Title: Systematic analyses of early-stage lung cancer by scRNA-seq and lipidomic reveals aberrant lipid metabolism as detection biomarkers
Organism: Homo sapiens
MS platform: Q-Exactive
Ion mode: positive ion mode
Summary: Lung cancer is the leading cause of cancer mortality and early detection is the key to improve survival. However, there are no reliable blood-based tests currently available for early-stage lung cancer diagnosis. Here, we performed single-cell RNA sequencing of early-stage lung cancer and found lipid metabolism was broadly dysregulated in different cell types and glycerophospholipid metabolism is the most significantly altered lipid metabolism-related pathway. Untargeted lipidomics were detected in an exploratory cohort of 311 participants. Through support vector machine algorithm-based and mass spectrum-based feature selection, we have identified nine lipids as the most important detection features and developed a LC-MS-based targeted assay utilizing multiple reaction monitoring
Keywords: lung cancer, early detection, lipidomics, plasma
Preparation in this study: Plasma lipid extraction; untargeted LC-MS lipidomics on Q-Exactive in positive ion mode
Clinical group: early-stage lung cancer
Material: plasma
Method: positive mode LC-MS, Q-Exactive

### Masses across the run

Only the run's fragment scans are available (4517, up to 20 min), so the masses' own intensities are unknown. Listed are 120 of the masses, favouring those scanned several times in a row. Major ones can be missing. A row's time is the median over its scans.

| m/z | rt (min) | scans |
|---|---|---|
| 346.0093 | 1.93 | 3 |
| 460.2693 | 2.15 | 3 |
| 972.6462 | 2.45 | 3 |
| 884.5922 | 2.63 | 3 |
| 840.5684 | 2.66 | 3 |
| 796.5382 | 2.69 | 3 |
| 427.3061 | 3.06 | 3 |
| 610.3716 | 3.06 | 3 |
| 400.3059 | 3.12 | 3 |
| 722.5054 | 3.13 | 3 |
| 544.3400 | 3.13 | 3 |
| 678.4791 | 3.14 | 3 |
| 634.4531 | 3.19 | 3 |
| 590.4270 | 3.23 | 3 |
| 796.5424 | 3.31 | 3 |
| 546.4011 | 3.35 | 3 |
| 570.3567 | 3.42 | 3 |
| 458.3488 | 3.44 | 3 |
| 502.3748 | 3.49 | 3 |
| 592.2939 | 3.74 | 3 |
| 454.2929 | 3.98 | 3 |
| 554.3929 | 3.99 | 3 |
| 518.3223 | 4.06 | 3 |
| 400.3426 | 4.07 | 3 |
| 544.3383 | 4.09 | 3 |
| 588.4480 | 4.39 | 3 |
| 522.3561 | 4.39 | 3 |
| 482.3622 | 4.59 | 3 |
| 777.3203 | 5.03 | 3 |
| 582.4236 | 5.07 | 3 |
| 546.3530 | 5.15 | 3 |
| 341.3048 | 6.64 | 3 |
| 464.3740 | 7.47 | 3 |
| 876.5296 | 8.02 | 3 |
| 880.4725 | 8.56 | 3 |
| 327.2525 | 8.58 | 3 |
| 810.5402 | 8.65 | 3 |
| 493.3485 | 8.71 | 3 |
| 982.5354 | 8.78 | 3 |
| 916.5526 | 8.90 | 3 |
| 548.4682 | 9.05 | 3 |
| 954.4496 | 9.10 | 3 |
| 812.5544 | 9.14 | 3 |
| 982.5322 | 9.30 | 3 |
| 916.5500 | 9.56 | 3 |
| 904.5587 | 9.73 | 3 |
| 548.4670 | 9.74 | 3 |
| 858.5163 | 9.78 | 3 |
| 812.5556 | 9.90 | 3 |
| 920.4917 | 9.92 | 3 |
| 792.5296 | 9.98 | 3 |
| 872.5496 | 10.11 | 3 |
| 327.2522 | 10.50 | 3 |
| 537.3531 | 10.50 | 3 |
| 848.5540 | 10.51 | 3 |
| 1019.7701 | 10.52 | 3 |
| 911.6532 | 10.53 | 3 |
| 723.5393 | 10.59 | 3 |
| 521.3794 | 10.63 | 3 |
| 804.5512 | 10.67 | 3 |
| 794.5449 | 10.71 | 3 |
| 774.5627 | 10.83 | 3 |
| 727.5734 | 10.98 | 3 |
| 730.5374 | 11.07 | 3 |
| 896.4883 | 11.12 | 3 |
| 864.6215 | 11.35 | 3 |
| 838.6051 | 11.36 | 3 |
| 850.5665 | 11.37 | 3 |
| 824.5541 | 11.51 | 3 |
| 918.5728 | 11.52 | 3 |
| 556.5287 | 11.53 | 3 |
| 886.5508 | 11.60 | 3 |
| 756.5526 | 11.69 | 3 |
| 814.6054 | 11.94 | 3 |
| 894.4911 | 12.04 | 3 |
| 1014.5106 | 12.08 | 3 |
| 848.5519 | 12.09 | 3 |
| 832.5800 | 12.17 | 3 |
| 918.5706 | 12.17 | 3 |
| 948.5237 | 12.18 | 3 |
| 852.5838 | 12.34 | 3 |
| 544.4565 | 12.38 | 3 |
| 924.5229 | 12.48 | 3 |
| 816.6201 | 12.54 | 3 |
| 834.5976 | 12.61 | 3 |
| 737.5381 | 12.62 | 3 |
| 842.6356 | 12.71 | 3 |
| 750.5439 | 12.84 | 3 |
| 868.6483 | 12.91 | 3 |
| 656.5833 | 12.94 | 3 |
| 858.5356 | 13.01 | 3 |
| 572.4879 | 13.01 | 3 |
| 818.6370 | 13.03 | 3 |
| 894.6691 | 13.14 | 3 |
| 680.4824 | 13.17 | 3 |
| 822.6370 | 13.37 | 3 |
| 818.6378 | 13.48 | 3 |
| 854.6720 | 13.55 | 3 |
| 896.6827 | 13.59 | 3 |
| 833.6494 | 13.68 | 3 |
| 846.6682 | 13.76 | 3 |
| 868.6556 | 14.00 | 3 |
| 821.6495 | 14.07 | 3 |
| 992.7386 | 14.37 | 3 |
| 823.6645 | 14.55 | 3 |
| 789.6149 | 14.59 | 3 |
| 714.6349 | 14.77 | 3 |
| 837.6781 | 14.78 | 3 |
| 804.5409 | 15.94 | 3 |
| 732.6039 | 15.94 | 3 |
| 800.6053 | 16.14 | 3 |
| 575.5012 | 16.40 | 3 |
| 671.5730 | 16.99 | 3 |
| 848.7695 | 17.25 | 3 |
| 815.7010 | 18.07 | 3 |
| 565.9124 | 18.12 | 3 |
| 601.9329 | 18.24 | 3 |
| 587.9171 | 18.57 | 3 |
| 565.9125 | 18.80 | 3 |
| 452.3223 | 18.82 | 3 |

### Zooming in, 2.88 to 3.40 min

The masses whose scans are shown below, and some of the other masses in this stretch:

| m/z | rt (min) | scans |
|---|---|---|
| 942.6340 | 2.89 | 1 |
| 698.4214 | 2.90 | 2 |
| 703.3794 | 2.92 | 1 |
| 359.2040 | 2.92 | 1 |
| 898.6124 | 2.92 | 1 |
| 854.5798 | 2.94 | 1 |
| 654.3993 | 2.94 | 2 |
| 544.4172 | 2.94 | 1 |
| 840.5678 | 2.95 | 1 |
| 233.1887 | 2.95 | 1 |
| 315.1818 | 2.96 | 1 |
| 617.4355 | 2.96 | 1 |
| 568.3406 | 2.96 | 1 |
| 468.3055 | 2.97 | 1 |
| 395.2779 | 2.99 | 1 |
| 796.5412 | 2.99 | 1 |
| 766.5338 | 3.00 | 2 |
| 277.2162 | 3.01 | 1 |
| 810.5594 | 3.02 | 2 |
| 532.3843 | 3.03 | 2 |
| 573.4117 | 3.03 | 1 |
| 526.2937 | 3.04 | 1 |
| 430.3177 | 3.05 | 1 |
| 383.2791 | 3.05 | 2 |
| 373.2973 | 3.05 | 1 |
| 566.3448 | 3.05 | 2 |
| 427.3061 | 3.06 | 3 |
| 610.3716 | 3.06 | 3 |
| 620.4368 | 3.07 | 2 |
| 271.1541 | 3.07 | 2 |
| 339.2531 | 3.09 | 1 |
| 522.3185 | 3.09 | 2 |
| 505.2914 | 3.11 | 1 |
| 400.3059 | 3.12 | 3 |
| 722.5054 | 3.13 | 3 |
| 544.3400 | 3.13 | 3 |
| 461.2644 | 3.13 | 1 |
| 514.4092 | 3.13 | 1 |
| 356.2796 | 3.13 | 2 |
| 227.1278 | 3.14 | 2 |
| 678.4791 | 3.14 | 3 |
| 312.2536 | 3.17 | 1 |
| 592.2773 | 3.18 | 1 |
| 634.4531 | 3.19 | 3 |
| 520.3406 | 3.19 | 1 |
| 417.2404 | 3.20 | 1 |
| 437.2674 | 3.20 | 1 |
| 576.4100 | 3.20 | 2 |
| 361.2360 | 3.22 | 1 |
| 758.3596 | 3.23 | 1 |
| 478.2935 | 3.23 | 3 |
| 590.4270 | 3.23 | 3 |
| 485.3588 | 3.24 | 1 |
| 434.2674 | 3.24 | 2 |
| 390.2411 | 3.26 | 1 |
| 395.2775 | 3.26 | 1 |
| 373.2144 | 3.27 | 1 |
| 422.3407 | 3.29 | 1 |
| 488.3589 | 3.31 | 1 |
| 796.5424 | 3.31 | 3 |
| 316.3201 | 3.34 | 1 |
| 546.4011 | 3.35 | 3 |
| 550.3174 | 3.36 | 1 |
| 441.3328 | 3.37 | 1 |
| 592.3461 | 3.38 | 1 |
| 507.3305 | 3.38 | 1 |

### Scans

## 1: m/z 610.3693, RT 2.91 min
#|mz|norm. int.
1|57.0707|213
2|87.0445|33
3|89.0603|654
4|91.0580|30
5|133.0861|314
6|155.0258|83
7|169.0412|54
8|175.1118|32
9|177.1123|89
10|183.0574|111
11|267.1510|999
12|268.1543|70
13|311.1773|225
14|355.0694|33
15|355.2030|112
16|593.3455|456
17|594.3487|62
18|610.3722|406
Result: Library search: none. Tentative formulas, best first: C29H57NO10P+ 0.49; C31H52N3O9+ 0.22. Losses from the precursor: NH3 to 593.3455. Small ions: 89.0603 C4H9O2+, 57.0707 C4H9+.

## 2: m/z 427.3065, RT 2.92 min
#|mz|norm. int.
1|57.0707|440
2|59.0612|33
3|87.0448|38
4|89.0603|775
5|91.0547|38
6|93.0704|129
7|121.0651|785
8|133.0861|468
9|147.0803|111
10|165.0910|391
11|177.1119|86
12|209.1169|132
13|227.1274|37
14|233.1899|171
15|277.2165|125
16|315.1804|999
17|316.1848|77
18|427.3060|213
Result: Tentatively CC(C)(C)CC(C)(C)c1ccc(OCCOCCOCCOCCOCCO)cc1 (C24H42O6, [M+H]+). Confidence 0.70. Class: Benzene and substituted derivatives.
Fragment ions:
- 57.0707 C4H9+
- 93.0704 C7H9+
- 121.0651 C8H9O+
- 147.0803 C10H11O+
- 165.0910 C10H13O2+
- 209.1169 C12H17O3+
- 233.1899 C16H25O+
- 277.2165 C18H29O2+
- 315.1804 C16H27O6+
- 427.3060 C24H43O6+ (precursor)
Candidates for C24H42O6 [M+H]+, with the chance of each:
- CC(C)(C)CC(C)(C)c1ccc(OCCOCCOCCOCCOCCO)cc1 70%
- not listed 30%

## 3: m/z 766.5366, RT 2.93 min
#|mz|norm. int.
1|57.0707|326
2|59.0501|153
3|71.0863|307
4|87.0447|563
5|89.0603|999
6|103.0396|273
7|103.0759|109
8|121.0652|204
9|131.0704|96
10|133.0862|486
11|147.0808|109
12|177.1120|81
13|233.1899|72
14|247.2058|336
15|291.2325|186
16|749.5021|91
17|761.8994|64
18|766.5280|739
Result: Ion formula probably C39H76NO13+. A better scan would help confirm this. Confidence 0.68.
Fragment ions:
- 57.0707 C4H9+
- 59.0501 C3H7O+
- 71.0863 C5H11+
- 87.0447 C4H7O2+
- 89.0603 C4H9O2+
- 103.0396 C4H7O3+
- 103.0759 C5H11O2+
- 121.0652 C8H9O+
- 131.0704 C6H11O3+
- 133.0862 C6H13O3+
- 147.0808 C10H11O+
- 177.1120 C8H17O4+
- 233.1899 C16H25O+
- 247.2058 C17H27O+
- 291.2325 C19H31O2+
- 749.5021 C39H73O13+ loss of NH3
- 766.5280 C39H76NO13+ (precursor)
Candidates for C39H72O13 [M+NH4]+, with the chance of each:
- CCCCCCCCCc1ccc(OCCOCCOCCOCCOCCOCCOCCOCCOCCOCCOCCOCCO)cc1 34%
- not listed 66%

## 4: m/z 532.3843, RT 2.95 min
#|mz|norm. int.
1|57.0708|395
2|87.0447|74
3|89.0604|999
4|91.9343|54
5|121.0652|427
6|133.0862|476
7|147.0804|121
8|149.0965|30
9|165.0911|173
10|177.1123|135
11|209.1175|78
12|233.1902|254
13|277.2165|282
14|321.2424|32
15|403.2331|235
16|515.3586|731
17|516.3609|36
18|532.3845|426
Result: Tentatively CC(C)(C)CC(C)(C)c1ccc(OCCOCCOCCOCCOCCOCCOCCO)cc1 (C28H50O8, [M+NH4]+). Confidence 0.69. Class: Benzene and substituted derivatives.
Fragment ions:
- 57.0708 C4H9+
- 87.0447 C4H7O2+
- 121.0652 C8H9O+
- 147.0804 C10H11O+
- 165.0911 C10H13O2+
- 209.1175 C12H17O3+
- 233.1902 C16H25O+
- 277.2165 C18H29O2+
- 403.2331 C20H35O8+
- 515.3586 C28H51O8+ loss of NH3
- 532.3845 C28H54NO8+ (precursor)
Candidates for C28H50O8 [M+NH4]+, with the chance of each:
- CC(C)(C)CC(C)(C)c1ccc(OCCOCCOCCOCCOCCOCCOCCO)cc1 69%
- CCCCCCCCc1ccc(OCCOCCOCCOCCOCCOCCOCCO)cc1 6%
- not listed 25%

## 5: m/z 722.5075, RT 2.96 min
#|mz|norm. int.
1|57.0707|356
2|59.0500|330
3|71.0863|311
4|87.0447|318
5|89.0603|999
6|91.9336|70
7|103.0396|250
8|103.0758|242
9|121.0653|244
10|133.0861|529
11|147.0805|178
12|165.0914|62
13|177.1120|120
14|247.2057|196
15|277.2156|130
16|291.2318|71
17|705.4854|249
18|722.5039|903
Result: [M+NH4]+ of C37H68O12; a weak lead is CCCCCCCCCc1ccc(OCCOCCOCCOCCOCCOCCOCCOCCOCCOCCOCCO)cc1 or something close to it. Confidence 0.52. Class: Phenol ethers.
Fragment ions:
- 57.0707 C4H9+
- 59.0500 C3H7O+
- 71.0863 C5H11+
- 87.0447 C4H7O2+
- 89.0603 C4H9O2+
- 103.0396 C4H7O3+
- 103.0758 C5H11O2+
- 121.0653 C8H9O+
- 133.0861 C6H13O3+
- 147.0805 C10H11O+
- 165.0914 C10H13O2+
- 177.1120 C8H17O4+
- 247.2057 C17H27O+
- 277.2156 C18H29O2+
- 291.2318 C19H31O2+
- 705.4854 C37H69O12+ loss of NH3
- 722.5039 C37H72NO12+ (precursor)
Candidates for C37H68O12 [M+NH4]+, with the chance of each:
- CCCCCCCCCc1ccc(OCCOCCOCCOCCOCCOCCOCCOCCOCCOCCOCCO)cc1 37%
- CCCCCCC(C)(C)c1ccc(OCCOCCOCCOCCOCCOCCOCCOCCOCCOCCOCCO)cc1 11%
- CCC(C)CCC(CC)c1ccc(OCCOCCOCCOCCOCCOCCOCCOCCOCCOCCOCCO)cc1 6%
- not listed 46%

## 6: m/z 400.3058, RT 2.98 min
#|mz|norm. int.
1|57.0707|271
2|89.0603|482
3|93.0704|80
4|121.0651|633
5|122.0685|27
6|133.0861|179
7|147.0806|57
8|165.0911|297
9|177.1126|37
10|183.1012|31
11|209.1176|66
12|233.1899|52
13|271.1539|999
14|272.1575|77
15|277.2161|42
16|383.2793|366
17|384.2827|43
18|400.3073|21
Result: Likely Triton X-45(n=4), CC(C)(C)CC(C)(C)c1ccc(OCCOCCOCCOCCO)cc1 (C22H38O5, [M+NH4]+). Confidence 0.80. Class: Benzene and substituted derivatives.
Fragment ions:
- 57.0707 C4H9+ (*C(C)(C)C)
- 93.0704 C7H9+
- 121.0651 C8H9O+
- 147.0806 C10H11O+
- 165.0911 C10H13O2+
- 209.1176 C12H17O3+
- 271.1539 C14H23O5+ (*c1ccc(OCCOCCOCCOCCO)cc1)
- 383.2793 C22H39O5+ loss of NH3
- 400.3073 C22H42NO5+ (precursor)
Candidates for C22H38O5 [M+NH4]+, with the chance of each:
- Triton X-45(n=4), CC(C)(C)CC(C)(C)c1ccc(OCCOCCOCCOCCO)cc1 80%
- not listed 20%

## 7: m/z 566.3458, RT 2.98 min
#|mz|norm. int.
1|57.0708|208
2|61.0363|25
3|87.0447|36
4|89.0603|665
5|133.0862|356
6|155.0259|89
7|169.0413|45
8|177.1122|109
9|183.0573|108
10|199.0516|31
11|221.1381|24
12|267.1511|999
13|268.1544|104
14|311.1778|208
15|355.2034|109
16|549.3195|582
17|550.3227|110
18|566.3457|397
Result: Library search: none. Tentative formulas, best first: C27H53NO9P+ 0.54; C29H48N3O8+ 0.17. Under C27H53NO9P+: fragment formulas: 549.3195 C27H50O9P+, 177.1122 C8H17O4+, 133.0862 C6H13O3+, 89.0603 C4H9O2+, 57.0708 C4H9+. Losses from the precursor: NH3 to 549.3195.

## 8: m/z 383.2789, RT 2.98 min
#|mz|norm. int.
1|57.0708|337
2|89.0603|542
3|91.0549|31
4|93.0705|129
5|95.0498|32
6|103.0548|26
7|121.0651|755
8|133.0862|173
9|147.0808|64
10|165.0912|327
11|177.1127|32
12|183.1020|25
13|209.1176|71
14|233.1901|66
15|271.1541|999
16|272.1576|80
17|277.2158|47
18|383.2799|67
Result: Comes out with scan 6, and the two masses fit one molecule, C22H38O5, as [M+NH4]+ there and [M+H]+ here. Likely Triton X-45(n=4), CC(C)(C)CC(C)(C)c1ccc(OCCOCCOCCOCCO)cc1 (C22H38O5, [M+H]+). Confidence 0.77. Class: Benzene and substituted derivatives.
Fragment ions:
- 57.0708 C4H9+ (*C(C)(C)C)
- 93.0705 C7H9+
- 121.0651 C8H9O+
- 147.0808 C10H11O+
- 165.0912 C10H13O2+
- 209.1176 C12H17O3+
- 233.1901 C16H25O+ (*CCOc1ccc(C(C)(C)CC(C)(C)C)cc1)
- 271.1541 C14H23O5+ (*c1ccc(OCCOCCOCCOCCO)cc1)
- 277.2158 C18H29O2+ (*CCOCCOc1ccc(C(C)(C)CC(C)(C)C)cc1)
- 383.2799 C22H39O5+ (precursor)
Candidates for C22H38O5 [M+H]+, with the chance of each:
- Triton X-45(n=4), CC(C)(C)CC(C)(C)c1ccc(OCCOCCOCCOCCO)cc1 77%
- not listed 23%

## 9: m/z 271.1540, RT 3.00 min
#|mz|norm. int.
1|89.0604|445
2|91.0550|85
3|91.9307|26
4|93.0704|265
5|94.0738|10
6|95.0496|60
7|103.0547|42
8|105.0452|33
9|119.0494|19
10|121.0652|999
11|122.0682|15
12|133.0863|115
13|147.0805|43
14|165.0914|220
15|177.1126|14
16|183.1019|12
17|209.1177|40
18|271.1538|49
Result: Likely 2-[2-[2-(2-phenoxyethoxy)ethoxy]ethoxy]ethanol, OCCOCCOCCOCCOc1ccccc1 (C14H22O5, [M+H]+). Confidence 0.77. Class: Phenol ethers.
Fragment ions:
- 89.0604 C4H9O2+ (*CCOCCO)
- 91.0550 C7H7+
- 93.0704 C7H9+
- 95.0496 C6H7O+ (*Oc1ccccc1)
- 103.0547 C8H7+
- 121.0652 C8H9O+ (*CCOc1ccccc1)
- 133.0863 C6H13O3+ (*CCOCCOCCO)
- 147.0805 C10H11O+
- 165.0914 C10H13O2+ (*CCOCCOc1ccccc1)
- 209.1177 C12H17O3+ (*CCOCCOCCOc1ccccc1)
- 271.1538 C14H23O5+ (precursor)
Candidates for C14H22O5 [M+H]+, with the chance of each:
- 2-[2-[2-(2-phenoxyethoxy)ethoxy]ethoxy]ethanol, OCCOCCOCCOCCOc1ccccc1 77%
- not listed 23%

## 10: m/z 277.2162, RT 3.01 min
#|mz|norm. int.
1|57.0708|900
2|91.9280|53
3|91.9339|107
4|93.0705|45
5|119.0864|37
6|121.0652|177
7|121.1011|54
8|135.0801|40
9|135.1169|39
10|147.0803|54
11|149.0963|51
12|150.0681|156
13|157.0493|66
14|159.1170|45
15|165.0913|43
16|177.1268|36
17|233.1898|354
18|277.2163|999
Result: Ion formula C18H29O2+; adduct and structure open. May be an in-source fragment. Confidence 1.00.
Fragment ions:
- 57.0708 C4H9+
- 93.0705 C7H9+
- 119.0864 C9H11+
- 121.0652 C8H9O+
- 121.1011 C9H13+
- 135.0801 C9H11O+
- 135.1169 C10H15+
- 147.0803 C10H11O+
- 149.0963 C10H13O+
- 159.1170 C12H15+
- 165.0913 C10H13O2+
- 177.1268 C12H17O+
- 233.1898 C16H25O+ loss of C2H4O
- 277.2163 C18H29O2+ (precursor)

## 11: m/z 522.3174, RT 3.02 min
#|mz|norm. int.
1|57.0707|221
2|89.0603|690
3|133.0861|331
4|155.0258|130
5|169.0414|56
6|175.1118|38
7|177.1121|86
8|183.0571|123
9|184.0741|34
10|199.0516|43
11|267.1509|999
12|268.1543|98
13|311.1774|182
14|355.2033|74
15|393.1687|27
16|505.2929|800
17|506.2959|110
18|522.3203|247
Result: Likely formula C26H45ClO7 ([M+NH4]+, ion C26H49ClNO7+). Confidence 0.87.
Fragment ions:
- 57.0707 C4H9+
- 155.0258 C8H8ClO+
- 169.0414 C9H10ClO+
- 183.0571 C10H12ClO+
- 199.0516 C10H12ClO2+
- 267.1509 C16H24ClO+
- 505.2929 C26H46ClO7+ loss of NH3
- 522.3203 C26H49ClNO7+ (precursor)
Candidates for C26H45ClO7 [M+NH4]+, with the chance of each:
- CC(C)(C)CC(C)(C)c1ccc(OCCOCCOCCOCCOCCOCCO)c(Cl)c1 (in silico) 19%
- not listed 81%

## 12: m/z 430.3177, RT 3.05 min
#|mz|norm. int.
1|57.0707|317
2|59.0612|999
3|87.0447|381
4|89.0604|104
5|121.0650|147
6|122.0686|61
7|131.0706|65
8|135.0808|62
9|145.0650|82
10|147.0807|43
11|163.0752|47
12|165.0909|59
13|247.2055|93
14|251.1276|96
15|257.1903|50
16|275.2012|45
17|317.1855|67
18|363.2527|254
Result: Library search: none. No confident formula. Small ions: 89.0604 C4H9O2+, 87.0447 C4H7O2+, 59.0612 C2H7N2+, 57.0707 C4H9+.

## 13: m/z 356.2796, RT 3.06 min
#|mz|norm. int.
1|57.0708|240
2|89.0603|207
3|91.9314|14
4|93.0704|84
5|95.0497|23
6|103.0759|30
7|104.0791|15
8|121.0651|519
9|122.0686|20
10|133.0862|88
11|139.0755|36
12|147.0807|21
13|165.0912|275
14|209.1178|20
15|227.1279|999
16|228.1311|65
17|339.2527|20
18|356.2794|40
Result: Likely CC(C)(C)CC(C)(C)c1ccc(OCCOCCOCCO)cc1 (C20H34O4, [M+NH4]+). Confidence 0.73. Class: Benzene and substituted derivatives.
Fragment ions:
- 57.0708 C4H9+ (*C(C)(C)C)
- 93.0704 C7H9+
- 121.0651 C8H9O+
- 165.0912 C10H13O2+
- 227.1279 C12H19O4+ (*c1ccc(OCCOCCOCCO)cc1)
- 356.2794 C20H38NO4+ (precursor)
Candidates for C20H34O4 [M+NH4]+, with the chance of each:
- CC(C)(C)CC(C)(C)c1ccc(OCCOCCOCCO)cc1 73%
- not listed 27%

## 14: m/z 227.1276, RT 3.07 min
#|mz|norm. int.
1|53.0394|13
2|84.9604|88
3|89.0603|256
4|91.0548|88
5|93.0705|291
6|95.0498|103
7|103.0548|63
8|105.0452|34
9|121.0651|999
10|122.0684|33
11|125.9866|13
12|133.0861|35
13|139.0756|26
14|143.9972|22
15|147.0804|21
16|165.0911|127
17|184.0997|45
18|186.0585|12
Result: Ion formula C12H19O4+; adduct and structure open. Confidence 1.00. Class: Phenol ethers. May be an in-source fragment.
Fragment ions:
- 89.0603 C4H9O2+
- 91.0548 C7H7+
- 93.0705 C7H9+
- 95.0498 C6H7O+
- 103.0548 C8H7+
- 121.0651 C8H9O+
- 165.0911 C10H13O2+ loss of C2H6O2

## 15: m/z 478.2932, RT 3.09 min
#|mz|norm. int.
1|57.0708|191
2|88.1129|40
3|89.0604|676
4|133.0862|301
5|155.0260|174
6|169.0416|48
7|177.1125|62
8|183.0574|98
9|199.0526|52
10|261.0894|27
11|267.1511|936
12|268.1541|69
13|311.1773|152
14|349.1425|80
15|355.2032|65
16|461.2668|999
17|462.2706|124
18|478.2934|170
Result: Ion formula probably C24H45ClNO6+. Confidence 0.71.
Fragment ions:
- 57.0708 C4H9+
- 155.0260 C8H8ClO+
- 169.0416 C9H10ClO+
- 183.0574 C10H12ClO+
- 199.0526 C10H12ClO2+
- 349.1425 C16H26ClO6+
- 461.2668 C24H42ClO6+ loss of NH3
- 478.2934 C24H45ClNO6+ (precursor)
Candidates for C24H41ClO6 [M+NH4]+, with the chance of each:
- CC(C)(C)CC(C)(C)c1ccc(OCCOCCOCCOCCOCCO)c(Cl)c1 (in silico) 20%
- not listed 80%

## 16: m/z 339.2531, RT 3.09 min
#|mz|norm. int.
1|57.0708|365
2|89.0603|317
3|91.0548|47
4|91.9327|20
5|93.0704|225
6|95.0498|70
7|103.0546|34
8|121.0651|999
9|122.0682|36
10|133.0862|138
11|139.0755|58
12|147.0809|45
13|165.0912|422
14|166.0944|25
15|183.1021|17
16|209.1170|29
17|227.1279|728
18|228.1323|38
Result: Appears at about the same time as scan 13, and together they fit one molecule, C20H34O4, as [M+NH4]+ there and [M+H]+ here. Tentatively CC(C)(C)CC(C)(C)c1ccc(OCCOCCOCCO)cc1 (C20H34O4, [M+H]+). Confidence 0.64.
Fragment ions:
- 57.0708 C4H9+
- 91.0548 C7H7+
- 93.0704 C7H9+
- 95.0498 C6H7O+
- 121.0651 C8H9O+
- 139.0755 C8H11O2+
- 147.0809 C10H11O+
- 165.0912 C10H13O2+
- 227.1279 C12H19O4+
Candidates for C20H34O4 [M+H]+, with the chance of each:
- CC(C)(C)CC(C)(C)c1ccc(OCCOCCOCCO)cc1 64%
- not listed 36%

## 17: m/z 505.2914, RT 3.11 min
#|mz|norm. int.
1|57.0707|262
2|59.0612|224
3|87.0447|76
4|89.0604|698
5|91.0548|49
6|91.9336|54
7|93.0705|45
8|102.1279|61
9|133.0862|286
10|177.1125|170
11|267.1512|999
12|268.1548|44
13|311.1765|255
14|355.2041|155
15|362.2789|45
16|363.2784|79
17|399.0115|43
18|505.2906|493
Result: Appears at about the same time as scan 11, and together they fit one molecule, C26H45ClO7, as [M+NH4]+ there and [M+H]+ here. The ion is then C26H46ClO7+.
Fragment ions:
- 57.0707 C4H9+
- 87.0447 C4H7O2+
- 91.0548 C7H7+
- 93.0705 C7H9+
- 267.1512 C16H24ClO+
- 311.1765 C18H28ClO2+
- 355.2041 C20H32ClO3+
- 363.2784 C19H39O6+
- 505.2906 C26H46ClO7+ (precursor)

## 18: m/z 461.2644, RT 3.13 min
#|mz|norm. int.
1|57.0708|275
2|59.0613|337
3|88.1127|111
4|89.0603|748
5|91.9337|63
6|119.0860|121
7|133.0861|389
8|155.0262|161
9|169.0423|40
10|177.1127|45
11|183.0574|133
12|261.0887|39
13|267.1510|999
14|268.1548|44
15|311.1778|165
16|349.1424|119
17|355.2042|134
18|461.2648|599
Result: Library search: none. Tentative formulas, best first: C25H37N2O6+ 0.18. Small ions: 119.0860 C9H11+, 89.0603 C4H9O2+, 88.1127 C5H14N+, 59.0613 C2H7N2+, 57.0708 C4H9+.

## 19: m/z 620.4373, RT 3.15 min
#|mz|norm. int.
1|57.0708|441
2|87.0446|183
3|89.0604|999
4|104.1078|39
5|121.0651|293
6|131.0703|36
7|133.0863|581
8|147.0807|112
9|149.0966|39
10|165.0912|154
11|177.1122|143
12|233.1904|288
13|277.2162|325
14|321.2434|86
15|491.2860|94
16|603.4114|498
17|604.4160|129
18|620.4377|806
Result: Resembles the [M+NH4]+ spectrum of Nonoxynol-9 (CCCCCCCCCc1ccc(OCCOCCOCCOCCOCCOCCOCCOCCOCCO)cc1, m/z 634.4525); the precursor differs by -CH2. So [M+NH4]+ of C32H58O10. Probably one CH2 fewer (demethylated form or lower homolog); the site is not known. The link is tentative.
Fragment ions:
- 57.0708 C4H9+
- 87.0446 C4H7O2+
- 89.0604 C4H9O2+
- 121.0651 C8H9O+
- 131.0703 C6H11O3+
- 133.0863 C6H13O3+
- 147.0807 C10H11O+
- 149.0966 C10H13O+
- 165.0912 C10H13O2+
- 177.1122 C8H17O4+
- 233.1904 C16H25O+
- 277.2162 C18H29O2+
- 321.2434 C20H33O3+
- 491.2860 C24H43O10+
- 603.4114 C32H59O10+ loss of NH3
- 620.4377 C32H62NO10+ (precursor)

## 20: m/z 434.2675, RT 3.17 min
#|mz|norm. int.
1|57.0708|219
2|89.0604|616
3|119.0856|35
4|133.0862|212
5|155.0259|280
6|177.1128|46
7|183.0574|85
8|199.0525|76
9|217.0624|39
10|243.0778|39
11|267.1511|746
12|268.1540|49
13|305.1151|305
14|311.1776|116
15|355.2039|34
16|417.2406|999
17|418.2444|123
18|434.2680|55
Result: Likely formula C22H37ClO5 ([M+NH4]+, ion C22H41ClNO5+). Confidence 0.94. Class: Benzene and substituted derivatives.
Fragment ions:
- 57.0708 C4H9+
- 155.0259 C8H8ClO+
- 183.0574 C10H12ClO+
- 199.0525 C10H12ClO2+
- 305.1151 C14H22ClO5+
- 417.2406 C22H38ClO5+ loss of NH3
- 434.2680 C22H41ClNO5+ (precursor)
Candidates for C22H37ClO5 [M+NH4]+, with the chance of each:
- CC(C)(C)CC(C)(C)c1ccc(OCCOCCOCCOCCO)c(Cl)c1 (in silico) 22%
- not listed 78%

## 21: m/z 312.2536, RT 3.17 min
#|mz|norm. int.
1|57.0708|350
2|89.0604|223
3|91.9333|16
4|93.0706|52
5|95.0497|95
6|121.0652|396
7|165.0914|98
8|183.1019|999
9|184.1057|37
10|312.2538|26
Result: Likely NP-40, CC(C)(C)CC(C)(C)c1ccc(OCCOCCO)cc1 (C18H30O3, [M+NH4]+). Confidence 0.73.
Fragment ions:
- 57.0708 C4H9+ (*C(C)(C)C)
- 93.0706 C7H9+
- 95.0497 C6H7O+
- 121.0652 C8H9O+
- 165.0914 C10H13O2+
- 183.1019 C10H15O3+ (*c1ccc(OCCOCCO)cc1)
- 312.2538 C18H34NO3+ (precursor)
Candidates for C18H30O3 [M+NH4]+, with the chance of each:
- NP-40, CC(C)(C)CC(C)(C)c1ccc(OCCOCCO)cc1 73%
- not listed 27%

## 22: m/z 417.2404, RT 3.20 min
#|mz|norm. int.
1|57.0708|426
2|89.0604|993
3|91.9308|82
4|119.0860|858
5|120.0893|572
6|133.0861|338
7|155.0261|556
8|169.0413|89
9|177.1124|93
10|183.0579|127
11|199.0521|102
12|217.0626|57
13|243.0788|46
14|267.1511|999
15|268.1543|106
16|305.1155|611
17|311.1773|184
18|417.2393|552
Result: Comes out with scan 20, and the two masses fit one molecule, C22H37ClO5, as [M+NH4]+ there and [M+H]+ here. That would make the ion C22H38ClO5+.
Fragment ions:
- 57.0708 C4H9+
- 119.0860 C9H11+
- 155.0261 C8H8ClO+
- 169.0413 C9H10ClO+
- 183.0579 C10H12ClO+
- 199.0521 C10H12ClO2+
- 217.0626 C10H14ClO3+
- 243.0788 C12H16ClO3+
- 267.1511 C16H24ClO+
- 305.1155 C14H22ClO5+
- 311.1773 C18H28ClO2+
- 417.2393 C22H38ClO5+ (precursor)

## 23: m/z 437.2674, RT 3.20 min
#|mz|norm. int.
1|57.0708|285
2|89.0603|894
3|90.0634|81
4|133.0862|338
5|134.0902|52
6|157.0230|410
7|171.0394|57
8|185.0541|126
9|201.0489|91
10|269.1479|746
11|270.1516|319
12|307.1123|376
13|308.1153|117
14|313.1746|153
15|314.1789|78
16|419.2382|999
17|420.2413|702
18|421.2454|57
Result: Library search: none. No confident formula. Losses from the precursor: NH3 to 420.2413. Small ions: 171.0394 C6H7N2O4+, 89.0603 C4H9O2+, 57.0708 C4H9+.

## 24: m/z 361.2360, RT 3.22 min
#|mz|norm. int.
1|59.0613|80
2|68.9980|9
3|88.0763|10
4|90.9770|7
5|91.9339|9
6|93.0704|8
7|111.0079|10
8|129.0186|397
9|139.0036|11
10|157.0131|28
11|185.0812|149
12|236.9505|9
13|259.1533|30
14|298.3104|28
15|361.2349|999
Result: Tentatively CC(C)(C)CC(C)(C)c1ccc(OCCOCCOCCO)cc1 (C20H34O4, [M+Na]+). Another ion of the same compound would help confirm this. Confidence 0.68.
Fragment ions:
- 129.0186 C5H5O4+
- 185.0812 C9H13O4+
- 361.2349 C20H34NaO4+ (precursor)

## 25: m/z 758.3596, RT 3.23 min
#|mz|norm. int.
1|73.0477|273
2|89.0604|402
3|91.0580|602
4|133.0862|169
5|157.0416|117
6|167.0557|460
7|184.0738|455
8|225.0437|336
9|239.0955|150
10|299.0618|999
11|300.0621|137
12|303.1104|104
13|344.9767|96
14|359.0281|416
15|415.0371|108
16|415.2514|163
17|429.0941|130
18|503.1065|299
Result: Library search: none. No confident formula. Small ions: 89.0604 C4H9O2+.

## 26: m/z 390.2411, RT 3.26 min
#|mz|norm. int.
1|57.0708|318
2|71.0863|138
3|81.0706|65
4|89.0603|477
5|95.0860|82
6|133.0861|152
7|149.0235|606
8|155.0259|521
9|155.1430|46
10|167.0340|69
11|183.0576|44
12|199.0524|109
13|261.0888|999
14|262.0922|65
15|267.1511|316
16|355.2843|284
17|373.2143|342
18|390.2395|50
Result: Ion formula probably C20H37ClNO4+. Confidence 0.58.
Fragment ions:
- 57.0708 C4H9+
- 71.0863 C5H11+
- 81.0706 C6H9+
- 95.0860 C7H11+
- 155.0259 C8H8ClO+
- 155.1430 C10H19O+
- 183.0576 C10H12ClO+
- 199.0524 C10H12ClO2+
- 261.0888 C12H18ClO4+
- 373.2143 C20H34ClO4+ loss of NH3
- 390.2395 C20H37ClNO4+ (precursor)
Candidates for C20H33ClO4 [M+NH4]+, with the chance of each:
- CC(C)(C)CC(C)(C)c1ccc(OCCOCCOCCO)c(Cl)c1 (in silico) 15%
- not listed 85%

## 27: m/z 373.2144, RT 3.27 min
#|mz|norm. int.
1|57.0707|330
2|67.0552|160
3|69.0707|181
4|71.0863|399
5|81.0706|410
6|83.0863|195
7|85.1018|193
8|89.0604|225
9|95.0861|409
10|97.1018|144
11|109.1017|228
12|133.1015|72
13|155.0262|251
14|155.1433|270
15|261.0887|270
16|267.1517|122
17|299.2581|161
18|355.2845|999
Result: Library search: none. No confident formula. Small ions: 109.1017 C8H13+, 97.1018 C7H13+, 95.0861 C7H11+, 89.0604 C4H9O2+, 85.1018 C6H13+, 83.0863 C6H11+, 81.0706 C6H9+, 71.0863 C5H11+, 69.0707 C5H9+, 67.0552 C5H7+, 57.0707 C4H9+.

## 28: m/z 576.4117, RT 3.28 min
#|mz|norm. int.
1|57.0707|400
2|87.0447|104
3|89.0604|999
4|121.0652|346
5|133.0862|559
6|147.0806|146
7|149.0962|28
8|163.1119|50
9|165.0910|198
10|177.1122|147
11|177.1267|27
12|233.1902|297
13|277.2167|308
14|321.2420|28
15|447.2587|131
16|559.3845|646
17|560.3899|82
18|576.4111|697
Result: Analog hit: Nonoxynol-9 | CCCCCCCCCc1ccc(OCCOCCOCCOCCOCCOCCOCCOCCOCCO)cc1 | [M+NH4]+ | delta -58.0419 | -C3H6O. Ion C30H58NO9+, neutral C30H54O9. Treat the relationship as a lead only.
Fragment ions:
- 57.0707 C4H9+
- 87.0447 C4H7O2+
- 89.0604 C4H9O2+
- 121.0652 C8H9O+
- 133.0862 C6H13O3+
- 147.0806 C10H11O+
- 149.0962 C10H13O+
- 163.1119 C11H15O+
- 165.0910 C10H13O2+
- 177.1122 C8H17O4+
- 233.1902 C16H25O+
- 277.2167 C18H29O2+
- 559.3845 C30H55O9+ loss of NH3
- 576.4111 C30H58NO9+ (precursor)

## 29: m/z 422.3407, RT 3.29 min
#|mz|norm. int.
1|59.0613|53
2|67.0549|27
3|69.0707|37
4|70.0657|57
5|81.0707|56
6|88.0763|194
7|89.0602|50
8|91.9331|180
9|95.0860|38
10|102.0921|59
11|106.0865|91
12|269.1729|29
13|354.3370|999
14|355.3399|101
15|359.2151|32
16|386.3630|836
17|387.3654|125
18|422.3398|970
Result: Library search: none. No confident formula. Small ions: 106.0865 C4H12NO2+, 89.0602 C4H9O2+, 88.0763 C4H10NO+, 81.0707 C6H9+, 70.0657 C4H8N+, 59.0613 C2H7N2+.

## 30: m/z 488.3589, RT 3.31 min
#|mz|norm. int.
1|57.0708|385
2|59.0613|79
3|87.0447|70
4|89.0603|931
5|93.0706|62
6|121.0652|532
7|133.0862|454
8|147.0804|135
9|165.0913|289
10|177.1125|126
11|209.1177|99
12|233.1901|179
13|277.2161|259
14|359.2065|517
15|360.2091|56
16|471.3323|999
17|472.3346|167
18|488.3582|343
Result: Likely CC(C)(C)CC(C)(C)c1ccc(OCCOCCOCCOCCOCCOCCO)cc1 (C26H46O7, [M+NH4]+). Confidence 0.78. Class: Benzene and substituted derivatives.
Fragment ions:
- 57.0708 C4H9+ (*C(C)(C)C)
- 87.0447 C4H7O2+
- 93.0706 C7H9+
- 121.0652 C8H9O+
- 147.0804 C10H11O+
- 165.0913 C10H13O2+
- 209.1177 C12H17O3+
- 233.1901 C16H25O+ (*CCOc1ccc(C(C)(C)CC(C)(C)C)cc1)
- 359.2065 C18H31O7+ (*c1ccc(OCCOCCOCCOCCOCCOCCO)cc1)
- 471.3323 C26H47O7+ loss of NH3
- 488.3582 C26H50NO7+ (precursor)
Candidates for C26H46O7 [M+NH4]+, with the chance of each:
- CC(C)(C)CC(C)(C)c1ccc(OCCOCCOCCOCCOCCOCCO)cc1 78%
- not listed 22%

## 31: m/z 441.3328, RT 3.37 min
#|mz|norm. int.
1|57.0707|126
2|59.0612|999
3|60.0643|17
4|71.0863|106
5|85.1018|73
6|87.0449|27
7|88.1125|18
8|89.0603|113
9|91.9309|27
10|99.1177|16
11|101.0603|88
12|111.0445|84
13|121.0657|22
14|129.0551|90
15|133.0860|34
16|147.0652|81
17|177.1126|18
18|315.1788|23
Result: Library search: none. Tentative formulas, best first: C24H45N2O5+ 0.32. Small ions: 89.0603 C4H9O2+, 85.1018 C6H13+, 71.0863 C5H11+, 59.0612 C2H7N2+, 57.0707 C4H9+.

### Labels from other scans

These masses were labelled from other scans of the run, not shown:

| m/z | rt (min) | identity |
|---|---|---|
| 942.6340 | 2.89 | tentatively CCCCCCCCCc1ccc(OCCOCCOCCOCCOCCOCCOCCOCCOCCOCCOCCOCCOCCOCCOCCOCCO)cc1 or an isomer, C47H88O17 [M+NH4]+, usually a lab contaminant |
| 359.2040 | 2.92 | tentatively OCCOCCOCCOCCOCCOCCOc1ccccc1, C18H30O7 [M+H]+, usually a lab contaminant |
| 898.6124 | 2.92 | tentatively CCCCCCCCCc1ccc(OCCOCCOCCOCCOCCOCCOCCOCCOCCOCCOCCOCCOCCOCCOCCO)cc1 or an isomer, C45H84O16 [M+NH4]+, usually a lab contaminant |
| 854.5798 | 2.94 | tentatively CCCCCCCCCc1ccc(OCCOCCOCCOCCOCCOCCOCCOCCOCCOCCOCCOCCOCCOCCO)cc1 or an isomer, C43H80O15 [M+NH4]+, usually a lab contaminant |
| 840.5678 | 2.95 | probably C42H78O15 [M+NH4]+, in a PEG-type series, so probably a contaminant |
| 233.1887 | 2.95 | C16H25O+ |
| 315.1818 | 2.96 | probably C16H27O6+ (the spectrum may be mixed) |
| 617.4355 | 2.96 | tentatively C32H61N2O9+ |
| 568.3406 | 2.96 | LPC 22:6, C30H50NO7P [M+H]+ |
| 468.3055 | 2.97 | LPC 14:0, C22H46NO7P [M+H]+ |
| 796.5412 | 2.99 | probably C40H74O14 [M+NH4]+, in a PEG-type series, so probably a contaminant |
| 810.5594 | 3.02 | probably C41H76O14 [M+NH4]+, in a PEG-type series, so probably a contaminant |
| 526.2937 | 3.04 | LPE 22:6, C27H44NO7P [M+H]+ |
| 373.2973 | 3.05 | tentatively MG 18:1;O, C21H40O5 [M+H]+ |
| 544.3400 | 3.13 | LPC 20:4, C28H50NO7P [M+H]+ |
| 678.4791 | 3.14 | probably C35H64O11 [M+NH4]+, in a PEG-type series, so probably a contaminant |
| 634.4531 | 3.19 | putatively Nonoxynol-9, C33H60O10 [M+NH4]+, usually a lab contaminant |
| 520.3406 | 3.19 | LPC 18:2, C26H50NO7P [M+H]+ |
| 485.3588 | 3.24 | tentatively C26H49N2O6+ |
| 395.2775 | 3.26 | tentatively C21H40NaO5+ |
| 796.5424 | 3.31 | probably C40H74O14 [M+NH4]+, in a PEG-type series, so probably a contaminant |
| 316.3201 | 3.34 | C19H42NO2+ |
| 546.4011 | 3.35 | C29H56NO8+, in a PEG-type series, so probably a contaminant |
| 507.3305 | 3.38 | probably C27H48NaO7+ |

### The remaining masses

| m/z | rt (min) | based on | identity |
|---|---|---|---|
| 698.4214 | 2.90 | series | probably a PEG-type polymer or detergent, in a series with steps of C2H4O |
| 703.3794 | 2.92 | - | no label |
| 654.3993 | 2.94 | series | probably a PEG-type polymer or detergent, in a series with steps of C2H4O |
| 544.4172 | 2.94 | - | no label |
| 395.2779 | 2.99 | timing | probably [M+Na]+ of the molecule that gives 373.2973 (tentatively MG 18:1;O) |
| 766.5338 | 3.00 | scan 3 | tentatively C39H76NO13+, in a PEG-type series, so probably a contaminant |
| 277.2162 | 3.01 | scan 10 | C18H29O2+ |
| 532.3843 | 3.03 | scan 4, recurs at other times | tentatively CC(C)(C)CC(C)(C)c1ccc(OCCOCCOCCOCCOCCOCCOCCO)cc1, C28H50O8 [M+NH4]+, usually a lab contaminant (perhaps background, or a peak's tail) |
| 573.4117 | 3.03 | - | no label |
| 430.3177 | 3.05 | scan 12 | no label |
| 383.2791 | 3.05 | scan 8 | likely Triton X-45(n=4), C22H38O5 [M+H]+, usually a lab contaminant |
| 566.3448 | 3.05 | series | probably a PEG-type polymer or detergent, in a series with steps of C2H4O |
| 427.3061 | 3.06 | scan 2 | tentatively CC(C)(C)CC(C)(C)c1ccc(OCCOCCOCCOCCOCCO)cc1, C24H42O6 [M+H]+, usually a lab contaminant |
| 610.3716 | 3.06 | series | probably a PEG-type polymer or detergent, in a series with steps of C2H4O |
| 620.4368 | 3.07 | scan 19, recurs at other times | probably C32H58O10 [M+NH4]+ (perhaps background, or a peak's tail) |
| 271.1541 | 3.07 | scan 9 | likely 2-[2-[2-(2-phenoxyethoxy)ethoxy]ethoxy]ethanol, C14H22O5 [M+H]+, usually a lab contaminant |
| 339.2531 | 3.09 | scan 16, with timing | probably [M+H]+ of the molecule that gives 356.2796 (likely CC(C)(C)CC(C)(C)c1ccc(OCCOCCOCCO)cc1), usually a lab contaminant |
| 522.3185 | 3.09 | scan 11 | probably C26H45ClO7 [M+NH4]+, in a PEG-type series, so probably a contaminant |
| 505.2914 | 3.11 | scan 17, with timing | probably [M+H]+ of the molecule that gives 522.3185 (C26H45ClO7), in a PEG-type series, so probably a contaminant |
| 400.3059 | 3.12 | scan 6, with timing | probably [M+NH4]+ of the molecule that gives 383.2791 (likely Triton X-45(n=4)), usually a lab contaminant |
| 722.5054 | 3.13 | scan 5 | tentatively CCCCCCCCCc1ccc(OCCOCCOCCOCCOCCOCCOCCOCCOCCOCCOCCO)cc1 or an isomer, C37H68O12 [M+NH4]+, usually a lab contaminant |
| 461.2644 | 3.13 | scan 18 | no label |
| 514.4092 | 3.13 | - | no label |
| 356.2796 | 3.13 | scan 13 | likely CC(C)(C)CC(C)(C)c1ccc(OCCOCCOCCO)cc1, C20H34O4 [M+NH4]+, usually a lab contaminant |
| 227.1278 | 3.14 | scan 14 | C12H19O4+ |
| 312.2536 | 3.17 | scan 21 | likely NP-40, C18H30O3 [M+NH4]+, usually a lab contaminant |
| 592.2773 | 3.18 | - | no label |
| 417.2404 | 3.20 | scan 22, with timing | probably [M+H]+ of the molecule that gives 434.2674 (C22H37ClO5), in a PEG-type series, so probably a contaminant |
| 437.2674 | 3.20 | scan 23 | no label |
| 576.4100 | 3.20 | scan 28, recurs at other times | probably C30H54O9 [M+NH4]+ (perhaps background, or a peak's tail) |
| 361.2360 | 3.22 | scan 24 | tentatively CC(C)(C)CC(C)(C)c1ccc(OCCOCCOCCO)cc1, C20H34O4 [M+Na]+, usually a lab contaminant |
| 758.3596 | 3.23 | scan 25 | no label |
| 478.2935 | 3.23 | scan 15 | tentatively C24H45ClNO6+ |
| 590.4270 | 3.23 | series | probably a PEG-type polymer or detergent, in a series with steps of C2H4O |
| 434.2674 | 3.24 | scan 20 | probably C22H37ClO5 [M+NH4]+, in a PEG-type series, so probably a contaminant |
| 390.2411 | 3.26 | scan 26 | tentatively C20H37ClNO4+, in a PEG-type series, so probably a contaminant |
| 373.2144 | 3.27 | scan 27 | no label |
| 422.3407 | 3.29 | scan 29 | no label |
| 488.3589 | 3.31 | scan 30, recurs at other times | likely CC(C)(C)CC(C)(C)c1ccc(OCCOCCOCCOCCOCCOCCO)cc1, C26H46O7 [M+NH4]+, usually a lab contaminant (perhaps background, or a peak's tail) |
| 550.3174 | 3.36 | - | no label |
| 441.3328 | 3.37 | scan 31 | no label |
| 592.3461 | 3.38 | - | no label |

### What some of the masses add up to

- At 3.05 min, 2 masses probably come from one molecule, likely Triton X-45(n=4) (C22H38O5), usually a lab contaminant: 383.2791 [M+H]+ and 400.3059 [M+NH4]+.
- At 3.05 min, 2 masses probably come from one molecule, tentatively MG 18:1;O (C21H40O5): 373.2973 [M+H]+ and 395.2779 [M+Na]+.
- At 3.09 min, 2 masses probably come from one molecule, C26H45ClO7, in a PEG-type series, so probably a contaminant: 522.3185 [M+NH4]+ and 505.2914 [M+H]+.
- At 3.13 min, 2 masses probably come from one molecule, likely CC(C)(C)CC(C)(C)c1ccc(OCCOCCOCCO)cc1 (C20H34O4), usually a lab contaminant: 356.2796 [M+NH4]+ and 339.2531 [M+H]+.
- At 3.24 min, 2 masses probably come from one molecule, C22H37ClO5, in a PEG-type series, so probably a contaminant: 434.2674 [M+NH4]+ and 417.2404 [M+H]+.